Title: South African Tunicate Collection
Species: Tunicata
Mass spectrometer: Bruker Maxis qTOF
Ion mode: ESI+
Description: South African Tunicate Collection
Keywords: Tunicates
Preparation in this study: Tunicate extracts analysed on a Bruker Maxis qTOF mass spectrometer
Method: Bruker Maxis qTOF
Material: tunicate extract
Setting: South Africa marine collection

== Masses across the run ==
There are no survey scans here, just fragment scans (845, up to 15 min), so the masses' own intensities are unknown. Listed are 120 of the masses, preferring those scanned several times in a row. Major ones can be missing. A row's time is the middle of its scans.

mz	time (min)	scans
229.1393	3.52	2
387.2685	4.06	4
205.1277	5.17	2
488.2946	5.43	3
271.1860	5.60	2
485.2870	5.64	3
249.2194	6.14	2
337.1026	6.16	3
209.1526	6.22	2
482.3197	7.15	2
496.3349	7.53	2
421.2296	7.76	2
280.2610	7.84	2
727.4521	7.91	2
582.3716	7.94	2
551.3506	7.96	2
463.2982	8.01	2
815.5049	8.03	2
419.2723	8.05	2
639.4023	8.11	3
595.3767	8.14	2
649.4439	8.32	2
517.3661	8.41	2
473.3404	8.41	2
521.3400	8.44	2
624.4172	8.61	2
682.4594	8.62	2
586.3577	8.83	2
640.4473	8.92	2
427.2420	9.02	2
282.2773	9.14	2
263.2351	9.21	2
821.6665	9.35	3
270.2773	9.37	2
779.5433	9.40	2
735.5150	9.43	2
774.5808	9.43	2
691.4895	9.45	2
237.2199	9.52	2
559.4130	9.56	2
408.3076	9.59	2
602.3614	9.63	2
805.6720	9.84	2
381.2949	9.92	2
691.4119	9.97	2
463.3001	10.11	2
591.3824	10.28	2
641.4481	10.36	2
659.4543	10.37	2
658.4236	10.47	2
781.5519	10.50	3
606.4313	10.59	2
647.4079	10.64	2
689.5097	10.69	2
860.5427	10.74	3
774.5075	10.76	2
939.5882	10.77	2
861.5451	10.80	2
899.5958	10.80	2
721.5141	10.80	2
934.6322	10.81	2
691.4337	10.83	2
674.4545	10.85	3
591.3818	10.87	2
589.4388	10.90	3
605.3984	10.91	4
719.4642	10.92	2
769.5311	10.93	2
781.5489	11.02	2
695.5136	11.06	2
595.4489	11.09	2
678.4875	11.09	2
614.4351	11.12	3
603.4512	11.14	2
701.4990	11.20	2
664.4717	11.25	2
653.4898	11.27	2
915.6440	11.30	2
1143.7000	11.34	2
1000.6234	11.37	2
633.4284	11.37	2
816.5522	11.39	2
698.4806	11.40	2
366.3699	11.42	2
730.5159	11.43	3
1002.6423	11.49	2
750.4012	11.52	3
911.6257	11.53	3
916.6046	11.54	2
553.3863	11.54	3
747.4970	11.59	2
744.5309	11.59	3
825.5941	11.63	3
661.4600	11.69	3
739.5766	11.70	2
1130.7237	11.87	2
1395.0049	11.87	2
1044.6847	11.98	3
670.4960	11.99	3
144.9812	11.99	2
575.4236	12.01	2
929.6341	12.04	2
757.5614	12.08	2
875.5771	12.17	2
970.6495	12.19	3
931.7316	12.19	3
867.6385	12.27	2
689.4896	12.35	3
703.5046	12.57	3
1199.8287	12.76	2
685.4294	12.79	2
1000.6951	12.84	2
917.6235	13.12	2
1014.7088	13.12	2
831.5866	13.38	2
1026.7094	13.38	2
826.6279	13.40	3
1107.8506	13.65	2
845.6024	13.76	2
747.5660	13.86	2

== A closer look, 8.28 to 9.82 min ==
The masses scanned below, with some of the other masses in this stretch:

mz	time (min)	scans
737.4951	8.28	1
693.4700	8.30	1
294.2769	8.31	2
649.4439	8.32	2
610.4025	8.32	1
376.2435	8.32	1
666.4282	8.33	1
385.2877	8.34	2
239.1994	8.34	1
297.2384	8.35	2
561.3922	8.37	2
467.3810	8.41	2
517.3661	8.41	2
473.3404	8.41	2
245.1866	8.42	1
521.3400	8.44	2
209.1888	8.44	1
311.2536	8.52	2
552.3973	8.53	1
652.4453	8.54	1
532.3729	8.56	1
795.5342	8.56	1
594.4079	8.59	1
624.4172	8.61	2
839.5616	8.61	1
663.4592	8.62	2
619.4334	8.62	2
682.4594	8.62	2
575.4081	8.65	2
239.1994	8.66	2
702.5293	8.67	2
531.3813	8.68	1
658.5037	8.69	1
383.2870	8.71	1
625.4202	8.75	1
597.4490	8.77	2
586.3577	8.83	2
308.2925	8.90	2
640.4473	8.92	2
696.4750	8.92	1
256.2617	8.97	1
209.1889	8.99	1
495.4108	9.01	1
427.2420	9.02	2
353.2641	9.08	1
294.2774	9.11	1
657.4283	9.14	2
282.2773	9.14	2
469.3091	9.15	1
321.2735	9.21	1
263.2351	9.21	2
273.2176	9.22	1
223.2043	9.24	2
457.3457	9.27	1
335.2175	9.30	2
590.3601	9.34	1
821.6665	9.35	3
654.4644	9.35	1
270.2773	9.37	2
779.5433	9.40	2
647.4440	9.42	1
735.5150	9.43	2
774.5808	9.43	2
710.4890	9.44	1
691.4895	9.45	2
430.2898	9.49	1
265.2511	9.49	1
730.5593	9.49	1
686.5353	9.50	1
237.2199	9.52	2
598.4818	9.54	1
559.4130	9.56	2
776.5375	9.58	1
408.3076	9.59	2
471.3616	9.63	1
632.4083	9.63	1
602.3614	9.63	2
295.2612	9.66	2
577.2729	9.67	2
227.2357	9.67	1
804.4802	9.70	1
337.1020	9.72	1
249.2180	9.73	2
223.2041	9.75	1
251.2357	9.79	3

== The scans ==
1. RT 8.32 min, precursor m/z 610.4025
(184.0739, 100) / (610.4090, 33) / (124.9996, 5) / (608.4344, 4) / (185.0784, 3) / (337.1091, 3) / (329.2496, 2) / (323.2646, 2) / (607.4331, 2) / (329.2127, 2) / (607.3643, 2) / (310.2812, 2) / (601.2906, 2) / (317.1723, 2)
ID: Likely the lipid LPC 22:1;O2 or its isomer PC O-22:1;O2 (C30H60NO9P, [M+H]+).
Assigned peaks: 124.9996 C2H6O4P+; 184.0739 C5H15NO4P+; 610.4090 C30H61NO9P+ (precursor)

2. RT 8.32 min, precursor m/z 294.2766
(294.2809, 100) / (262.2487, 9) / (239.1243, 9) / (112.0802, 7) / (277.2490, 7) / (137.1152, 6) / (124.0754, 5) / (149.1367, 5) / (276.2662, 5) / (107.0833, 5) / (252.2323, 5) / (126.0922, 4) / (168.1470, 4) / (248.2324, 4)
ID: Tentative composition C19H36NO+. This scan alone may not settle the call.

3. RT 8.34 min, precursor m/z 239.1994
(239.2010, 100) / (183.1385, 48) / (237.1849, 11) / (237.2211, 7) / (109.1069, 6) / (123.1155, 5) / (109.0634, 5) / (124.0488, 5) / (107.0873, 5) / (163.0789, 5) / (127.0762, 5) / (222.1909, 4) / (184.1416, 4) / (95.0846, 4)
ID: Tentative composition C15H27O2+.
Assigned peaks: 95.0846 C7H11+ loss of C8H16O2; 127.0762 C7H11O2+ loss of C8H16; 183.1385 C11H19O2+ loss of C4H8; 239.2010 C15H27O2+ (precursor)

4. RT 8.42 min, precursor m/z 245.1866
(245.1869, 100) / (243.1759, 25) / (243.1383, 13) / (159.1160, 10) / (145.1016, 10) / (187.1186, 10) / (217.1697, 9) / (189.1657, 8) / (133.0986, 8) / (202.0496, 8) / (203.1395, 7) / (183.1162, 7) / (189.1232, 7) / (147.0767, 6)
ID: Losses from the precursor: C3H6 to 203.1395, C4H8 to 189.1232. Formula: undetermined. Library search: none.

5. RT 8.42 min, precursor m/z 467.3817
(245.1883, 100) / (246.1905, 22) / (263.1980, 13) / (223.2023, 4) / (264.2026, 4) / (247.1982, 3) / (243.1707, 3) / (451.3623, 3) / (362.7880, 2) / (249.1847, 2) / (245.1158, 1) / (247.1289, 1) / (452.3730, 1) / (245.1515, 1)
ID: Tentative composition C30H52NaO2+.
Assigned peaks: 223.2023 C13H28NaO+; 245.1883 C15H26NaO+; 263.1980 C15H28NaO2+

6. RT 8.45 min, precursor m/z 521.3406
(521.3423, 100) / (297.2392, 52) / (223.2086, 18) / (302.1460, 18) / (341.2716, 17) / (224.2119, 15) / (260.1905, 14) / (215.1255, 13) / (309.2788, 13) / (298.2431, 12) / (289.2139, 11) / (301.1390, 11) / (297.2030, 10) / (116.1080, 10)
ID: Fragments with one fitting formula: 116.1080 C6H14NO+. Formula: undetermined. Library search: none.

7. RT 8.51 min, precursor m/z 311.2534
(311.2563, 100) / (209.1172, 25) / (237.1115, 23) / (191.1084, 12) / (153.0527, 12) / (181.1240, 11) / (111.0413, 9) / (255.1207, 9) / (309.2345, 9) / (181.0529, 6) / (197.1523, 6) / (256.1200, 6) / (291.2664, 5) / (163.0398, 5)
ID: Formula: undetermined. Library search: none.

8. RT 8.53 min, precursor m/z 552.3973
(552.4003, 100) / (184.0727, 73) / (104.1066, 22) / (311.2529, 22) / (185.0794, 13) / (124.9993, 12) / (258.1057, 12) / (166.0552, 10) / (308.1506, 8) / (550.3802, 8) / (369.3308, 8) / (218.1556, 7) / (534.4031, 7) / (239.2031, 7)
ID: Likely the lipid LPC 20:0 (C28H58NO7P, [M+H]+). This scan alone may not settle the call.
Assigned peaks: 104.1066 C5H14NO+; 124.9993 C2H6O4P+; 184.0727 C5H15NO4P+; 218.1556 C14H20NO+; 552.4003 C28H59NO7P+ (precursor)

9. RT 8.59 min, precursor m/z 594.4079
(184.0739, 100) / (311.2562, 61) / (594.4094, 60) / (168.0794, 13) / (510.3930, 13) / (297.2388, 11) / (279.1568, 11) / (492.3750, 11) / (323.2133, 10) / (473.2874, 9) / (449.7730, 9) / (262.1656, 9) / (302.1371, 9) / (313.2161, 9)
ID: A weak lead: PC 22:0, C30H60NO8P, [M+H]+. This scan alone may not settle the call.
Assigned peaks: 168.0794 C5H15NO3P+; 184.0739 C5H15NO4P+; 262.1656 C12H24NO5+; 311.2562 C19H35O3+; 510.3930 C26H57NO6P+ loss of C4H4O2; 594.4094 C30H61NO8P+ (precursor)

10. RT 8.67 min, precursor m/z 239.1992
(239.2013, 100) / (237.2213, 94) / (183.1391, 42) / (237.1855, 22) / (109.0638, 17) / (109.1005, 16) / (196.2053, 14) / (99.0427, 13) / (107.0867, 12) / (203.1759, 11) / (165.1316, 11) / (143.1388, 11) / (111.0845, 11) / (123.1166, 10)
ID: Tentative composition C15H27O2+.

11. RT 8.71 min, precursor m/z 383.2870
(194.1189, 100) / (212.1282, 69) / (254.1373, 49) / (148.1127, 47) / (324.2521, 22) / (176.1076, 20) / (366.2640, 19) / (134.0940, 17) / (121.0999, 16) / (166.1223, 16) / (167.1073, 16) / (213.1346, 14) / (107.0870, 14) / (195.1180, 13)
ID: Ion C21H39N2O4+, likely [M+NH4]+ of C21H35NO4; structure open.
Assigned peaks: 107.0870 C8H11+; 148.1127 C10H14N+; 166.1223 C10H16NO+; 167.1073 C10H15O2+; 176.1076 C11H14NO+; 194.1189 C11H16NO2+ loss of C10H23NO2; 195.1180 C15H15+; 212.1282 C11H18NO3+ loss of C10H21NO; 254.1373 C13H20NO4+ loss of C8H19N; 324.2521 C19H34NO3+ loss of C2H5NO; 366.2640 C21H36NO4+ loss of NH3

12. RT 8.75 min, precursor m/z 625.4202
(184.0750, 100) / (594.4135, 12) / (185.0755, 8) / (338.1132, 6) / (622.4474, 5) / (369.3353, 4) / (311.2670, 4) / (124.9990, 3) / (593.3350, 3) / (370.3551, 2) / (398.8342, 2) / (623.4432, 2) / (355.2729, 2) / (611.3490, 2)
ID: A weak lead: PC 22:1;O, C30H58NO9P, [M+NH4]+. This scan alone may not settle the call.
Assigned peaks: 369.3353 C23H45O3+

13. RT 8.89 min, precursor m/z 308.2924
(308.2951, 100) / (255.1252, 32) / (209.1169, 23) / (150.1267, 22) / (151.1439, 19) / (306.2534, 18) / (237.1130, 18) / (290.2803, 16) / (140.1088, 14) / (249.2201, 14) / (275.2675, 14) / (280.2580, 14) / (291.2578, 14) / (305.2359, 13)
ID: Tentative composition C20H38NO+. This scan alone may not settle the call. Much of the strong signal is not assigned to this ion.

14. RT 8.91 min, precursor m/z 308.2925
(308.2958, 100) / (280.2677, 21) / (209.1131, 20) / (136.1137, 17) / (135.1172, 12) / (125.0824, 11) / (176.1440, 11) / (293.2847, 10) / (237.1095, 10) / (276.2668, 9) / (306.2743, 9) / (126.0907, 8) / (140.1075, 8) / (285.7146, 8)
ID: Tentative composition C20H38NO+. This scan alone may not settle the call.

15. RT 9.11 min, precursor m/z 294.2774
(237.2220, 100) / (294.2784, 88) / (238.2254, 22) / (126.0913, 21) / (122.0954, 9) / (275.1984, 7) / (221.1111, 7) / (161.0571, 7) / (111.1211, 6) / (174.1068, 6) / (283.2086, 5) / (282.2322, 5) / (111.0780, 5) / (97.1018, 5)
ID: Ion C19H36NO+, likely [M+H]+ of C19H35NO; structure open. This scan alone may not settle the call.
Structure candidates for C19H35NO [M+H]+, most likely first: N-cyclopropylhexadec-9-enamide, CCCCCCC=CCCCCCCCC(=O)NC1CC1: 21%; hydroxy perhexiline, OC1CCC(C(CC2CCCCN2)C2CCCCC2)CC1: 5%; N-prop-2-enylhexadec-9-enamide, C=CCNC(=O)CCCCCCCC=CCCCCCC: 3%; something else: 71%
Assigned peaks: 97.1018 C7H13+ loss of C12H23NO; 122.0954 C8H12N+ loss of C11H24O; 126.0913 C7H12NO+ loss of C12H24; 237.2220 C16H29O+ loss of C3H7N; 294.2784 C19H36NO+ (precursor)

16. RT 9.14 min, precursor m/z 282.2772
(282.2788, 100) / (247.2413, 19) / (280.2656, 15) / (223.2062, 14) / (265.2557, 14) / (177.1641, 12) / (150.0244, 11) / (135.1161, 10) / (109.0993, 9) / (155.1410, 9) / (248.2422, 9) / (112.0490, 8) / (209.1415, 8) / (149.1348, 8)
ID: The ion is C18H36NO+. This scan alone may not settle the call.

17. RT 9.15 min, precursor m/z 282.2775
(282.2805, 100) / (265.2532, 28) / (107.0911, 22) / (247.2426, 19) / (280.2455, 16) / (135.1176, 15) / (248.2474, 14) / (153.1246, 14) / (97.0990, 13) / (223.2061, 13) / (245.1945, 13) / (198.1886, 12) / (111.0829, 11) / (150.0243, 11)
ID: Tentative composition C18H36NO+.

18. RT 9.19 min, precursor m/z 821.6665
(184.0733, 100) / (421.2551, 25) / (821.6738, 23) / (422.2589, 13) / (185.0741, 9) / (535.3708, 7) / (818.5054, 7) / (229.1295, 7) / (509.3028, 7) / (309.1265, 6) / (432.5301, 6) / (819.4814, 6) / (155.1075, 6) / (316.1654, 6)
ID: Tentative composition C45H94N2O8P+. This scan alone may not settle the call.
Assigned peaks: 155.1075 C9H15O2+; 184.0733 C5H15NO4P+; 821.6738 C45H94N2O8P+ (precursor)

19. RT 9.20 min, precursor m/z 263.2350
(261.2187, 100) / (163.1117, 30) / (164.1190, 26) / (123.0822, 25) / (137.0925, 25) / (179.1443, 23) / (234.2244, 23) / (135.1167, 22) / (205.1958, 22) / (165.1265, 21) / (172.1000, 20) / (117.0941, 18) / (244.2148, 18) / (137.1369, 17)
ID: Tentative composition C18H31O+. This scan alone may not settle the call.

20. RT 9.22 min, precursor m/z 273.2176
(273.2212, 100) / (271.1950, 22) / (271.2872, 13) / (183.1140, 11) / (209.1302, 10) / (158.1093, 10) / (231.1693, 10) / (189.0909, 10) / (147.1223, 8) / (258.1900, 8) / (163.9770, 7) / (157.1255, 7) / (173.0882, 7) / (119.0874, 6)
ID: Tentative composition C17H30NaO+. This ion alone may not settle the call.

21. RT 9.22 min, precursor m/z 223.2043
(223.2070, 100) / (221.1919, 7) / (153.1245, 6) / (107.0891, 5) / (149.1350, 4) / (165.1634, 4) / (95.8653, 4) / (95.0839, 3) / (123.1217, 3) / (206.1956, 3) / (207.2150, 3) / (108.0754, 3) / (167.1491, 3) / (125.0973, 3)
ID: The ion is C15H27O+.

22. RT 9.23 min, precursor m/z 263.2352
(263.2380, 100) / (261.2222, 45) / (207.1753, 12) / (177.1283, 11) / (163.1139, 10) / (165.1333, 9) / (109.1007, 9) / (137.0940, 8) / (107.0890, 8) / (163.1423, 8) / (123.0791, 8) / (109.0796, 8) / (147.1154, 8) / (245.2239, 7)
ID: Tentative composition C18H31O+. This scan alone may not settle the call.

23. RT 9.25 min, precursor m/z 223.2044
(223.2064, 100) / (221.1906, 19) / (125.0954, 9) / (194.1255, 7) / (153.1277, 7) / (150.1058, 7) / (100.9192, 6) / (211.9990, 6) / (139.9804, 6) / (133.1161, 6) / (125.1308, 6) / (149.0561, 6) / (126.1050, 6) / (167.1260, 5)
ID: The ion is C15H27O+. This scan alone may not settle the call.

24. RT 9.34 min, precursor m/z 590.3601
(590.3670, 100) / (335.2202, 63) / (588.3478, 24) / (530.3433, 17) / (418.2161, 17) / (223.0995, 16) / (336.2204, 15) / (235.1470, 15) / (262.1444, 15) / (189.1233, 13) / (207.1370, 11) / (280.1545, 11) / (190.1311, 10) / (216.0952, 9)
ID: Losses from the precursor: C2H4O2 to 530.3433. Formula: undetermined. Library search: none.

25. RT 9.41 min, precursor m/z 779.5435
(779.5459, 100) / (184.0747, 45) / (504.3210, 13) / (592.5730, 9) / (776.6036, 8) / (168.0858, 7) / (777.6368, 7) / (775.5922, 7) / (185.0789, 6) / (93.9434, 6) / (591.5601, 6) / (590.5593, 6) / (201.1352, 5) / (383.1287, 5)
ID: A weak lead: PC 36:6, C44H76NO8P, [M+H]+. The selected precursor is its M+1 isotope peak.

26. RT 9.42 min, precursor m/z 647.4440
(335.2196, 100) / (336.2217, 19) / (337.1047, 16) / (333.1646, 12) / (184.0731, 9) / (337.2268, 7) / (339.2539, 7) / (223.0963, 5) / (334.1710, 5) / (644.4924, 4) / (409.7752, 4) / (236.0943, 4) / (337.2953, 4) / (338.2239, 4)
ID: The ion is C36H64NaO8+.

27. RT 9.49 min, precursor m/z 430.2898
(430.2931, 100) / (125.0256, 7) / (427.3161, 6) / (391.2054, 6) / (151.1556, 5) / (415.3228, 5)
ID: Tentative composition C24H41NNaO4+. This ion alone may not settle the call.

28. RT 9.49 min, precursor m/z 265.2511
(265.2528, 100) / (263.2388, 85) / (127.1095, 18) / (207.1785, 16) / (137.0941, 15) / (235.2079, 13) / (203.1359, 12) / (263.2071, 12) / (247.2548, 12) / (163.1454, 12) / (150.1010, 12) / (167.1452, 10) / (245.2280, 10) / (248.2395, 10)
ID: Tentative composition C18H33O+. This scan alone may not settle the call.

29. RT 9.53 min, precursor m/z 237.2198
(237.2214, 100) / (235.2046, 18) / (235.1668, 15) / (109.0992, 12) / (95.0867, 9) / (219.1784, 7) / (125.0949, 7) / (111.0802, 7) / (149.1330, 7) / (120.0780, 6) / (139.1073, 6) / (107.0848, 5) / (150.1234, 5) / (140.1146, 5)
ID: Tentative composition C16H29O+. This scan alone may not settle the call.

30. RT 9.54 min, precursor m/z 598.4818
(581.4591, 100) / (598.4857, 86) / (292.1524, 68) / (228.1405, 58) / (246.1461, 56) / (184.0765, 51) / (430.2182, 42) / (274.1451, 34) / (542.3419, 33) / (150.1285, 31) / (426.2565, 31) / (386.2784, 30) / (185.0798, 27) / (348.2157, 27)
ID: Losses from the precursor: NH3 to 581.4591. Fragments with one fitting formula: 150.1285 C10H16N+. Formula: undetermined. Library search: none.

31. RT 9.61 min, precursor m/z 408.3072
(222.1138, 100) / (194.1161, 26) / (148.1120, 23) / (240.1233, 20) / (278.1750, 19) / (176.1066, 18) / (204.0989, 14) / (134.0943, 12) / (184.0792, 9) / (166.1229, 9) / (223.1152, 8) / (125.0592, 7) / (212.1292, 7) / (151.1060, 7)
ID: Ion C24H42NO4+, likely [M+H]+ of C24H41NO4; structure open.
Assigned peaks: 125.0592 C7H9O2+; 148.1120 C10H14N+; 166.1229 C10H16NO+; 176.1066 C11H14NO+; 212.1292 C11H18NO3+ loss of C13H24O; 222.1138 C12H16NO3+ loss of C12H26O; 240.1233 C12H18NO4+ loss of C12H24; 278.1750 C16H24NO3+ loss of C8H18O

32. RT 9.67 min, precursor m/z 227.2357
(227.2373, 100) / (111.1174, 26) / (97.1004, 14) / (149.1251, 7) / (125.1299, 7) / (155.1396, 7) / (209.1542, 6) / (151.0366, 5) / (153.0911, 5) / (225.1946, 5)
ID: Tentative composition C15H31O+.

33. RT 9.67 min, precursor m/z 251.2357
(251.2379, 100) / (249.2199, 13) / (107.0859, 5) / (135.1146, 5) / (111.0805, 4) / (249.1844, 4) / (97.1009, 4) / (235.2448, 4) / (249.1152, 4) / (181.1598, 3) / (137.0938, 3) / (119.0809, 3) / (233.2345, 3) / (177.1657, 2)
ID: The ion is C17H31O+. This scan alone may not settle the call.

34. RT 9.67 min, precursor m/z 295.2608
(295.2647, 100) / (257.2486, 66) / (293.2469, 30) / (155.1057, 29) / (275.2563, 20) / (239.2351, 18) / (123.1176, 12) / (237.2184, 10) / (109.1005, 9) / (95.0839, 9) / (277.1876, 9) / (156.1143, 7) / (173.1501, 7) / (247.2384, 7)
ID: The ion is C19H35O2+. This scan alone may not settle the call.
Assigned peaks: 109.1005 C8H13+ loss of C11H22O2; 123.1176 C9H15+ loss of C10H20O2; 155.1057 C9H15O2+ loss of C10H20; 257.2486 C16H33O2+ loss of C3H2; 295.2647 C19H35O2+ (precursor)

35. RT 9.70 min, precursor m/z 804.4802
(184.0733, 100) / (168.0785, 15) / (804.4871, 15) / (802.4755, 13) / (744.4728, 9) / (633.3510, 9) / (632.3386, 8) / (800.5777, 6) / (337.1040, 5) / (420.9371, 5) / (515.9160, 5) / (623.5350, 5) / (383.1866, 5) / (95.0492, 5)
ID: Tentative composition C44H71NO10P+.
Assigned peaks: 95.0492 C6H7O+; 168.0785 C5H15NO3P+; 184.0733 C5H15NO4P+; 632.3386 C34H51NO8P+ loss of C10H20O2; 804.4871 C44H71NO10P+ (precursor)

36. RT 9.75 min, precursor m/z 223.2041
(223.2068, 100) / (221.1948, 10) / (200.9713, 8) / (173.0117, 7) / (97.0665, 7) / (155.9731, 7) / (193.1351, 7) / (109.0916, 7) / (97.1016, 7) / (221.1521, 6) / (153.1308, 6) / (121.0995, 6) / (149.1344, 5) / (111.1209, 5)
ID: The ion is C15H27O+. This scan alone may not settle the call.

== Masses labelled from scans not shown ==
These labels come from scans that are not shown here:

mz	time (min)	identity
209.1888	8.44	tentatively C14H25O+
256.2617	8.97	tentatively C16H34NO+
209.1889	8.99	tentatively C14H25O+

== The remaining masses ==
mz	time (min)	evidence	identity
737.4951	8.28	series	probably a PEG-type polymer or detergent, in a series 44.026 Da apart in neutral mass
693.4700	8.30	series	probably a PEG-type polymer or detergent, in a series 44.026 Da apart in neutral mass
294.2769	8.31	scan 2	tentatively C19H36NO+
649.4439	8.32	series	probably a PEG-type polymer or detergent, in a series 44.026 Da apart in neutral mass
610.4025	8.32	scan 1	likely LPC 22:1;O2 or its isomer PC O-22:1;O2, C30H60NO9P [M+H]+
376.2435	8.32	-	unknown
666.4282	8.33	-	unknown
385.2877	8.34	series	probably a PEG-type polymer or detergent, in a series 44.026 Da apart in neutral mass
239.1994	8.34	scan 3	tentatively C15H27O2+
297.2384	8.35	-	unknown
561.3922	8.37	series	probably a PEG-type polymer or detergent, in a series 44.026 Da apart in neutral mass
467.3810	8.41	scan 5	tentatively C30H52NaO2+
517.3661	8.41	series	probably a PEG-type polymer or detergent, in a series 44.026 Da apart in neutral mass
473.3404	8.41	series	probably a PEG-type polymer or detergent, in a series 44.026 Da apart in neutral mass
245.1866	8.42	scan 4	unknown
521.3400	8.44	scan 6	unknown
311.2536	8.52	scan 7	unknown
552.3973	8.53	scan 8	likely LPC 20:0, C28H58NO7P [M+H]+
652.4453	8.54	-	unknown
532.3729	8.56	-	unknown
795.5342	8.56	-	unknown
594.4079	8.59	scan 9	tentatively PC 22:0, C30H60NO8P [M+H]+
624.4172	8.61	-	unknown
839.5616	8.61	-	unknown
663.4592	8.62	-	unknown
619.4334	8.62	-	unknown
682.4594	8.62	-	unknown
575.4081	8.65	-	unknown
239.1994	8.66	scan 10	tentatively C15H27O2+
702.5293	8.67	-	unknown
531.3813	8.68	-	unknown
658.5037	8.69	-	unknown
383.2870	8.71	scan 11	probably C21H35NO4 [M+NH4]+
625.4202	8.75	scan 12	tentatively PC 22:1;O, C30H58NO9P [M+NH4]+
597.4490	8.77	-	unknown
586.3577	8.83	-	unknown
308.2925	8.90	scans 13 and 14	tentatively C20H38NO+ (the spectrum may be mixed)
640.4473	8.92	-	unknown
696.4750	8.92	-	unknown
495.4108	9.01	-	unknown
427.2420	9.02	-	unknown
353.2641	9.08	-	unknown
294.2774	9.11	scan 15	probably C19H35NO [M+H]+
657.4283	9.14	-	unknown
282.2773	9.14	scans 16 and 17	probably C18H36NO+
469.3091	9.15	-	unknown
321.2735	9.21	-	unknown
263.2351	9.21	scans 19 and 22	tentatively C18H31O+
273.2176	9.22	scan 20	tentatively C17H30NaO+
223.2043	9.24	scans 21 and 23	probably C15H27O+
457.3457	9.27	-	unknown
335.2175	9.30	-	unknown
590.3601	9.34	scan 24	unknown
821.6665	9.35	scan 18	tentatively C45H94N2O8P+
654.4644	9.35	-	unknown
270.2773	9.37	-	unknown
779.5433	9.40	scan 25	perhaps an isotope peak of C44H77NO8P+
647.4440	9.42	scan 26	C36H64NaO8+
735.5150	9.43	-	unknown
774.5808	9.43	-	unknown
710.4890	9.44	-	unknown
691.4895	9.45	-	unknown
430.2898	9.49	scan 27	tentatively C24H41NNaO4+
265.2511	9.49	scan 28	tentatively C18H33O+
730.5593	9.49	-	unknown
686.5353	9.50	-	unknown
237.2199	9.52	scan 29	tentatively C16H29O+
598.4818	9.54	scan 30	unknown
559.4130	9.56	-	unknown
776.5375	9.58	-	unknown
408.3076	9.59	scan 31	probably C24H41NO4 [M+H]+
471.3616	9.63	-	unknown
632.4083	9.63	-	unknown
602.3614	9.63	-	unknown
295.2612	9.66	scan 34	probably C19H35O2+
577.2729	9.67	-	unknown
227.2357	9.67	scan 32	tentatively C15H31O+
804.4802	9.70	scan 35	tentatively C44H71NO10P+
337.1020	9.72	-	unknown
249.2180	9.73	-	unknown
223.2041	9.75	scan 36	probably C15H27O+
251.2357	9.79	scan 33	probably C17H31O+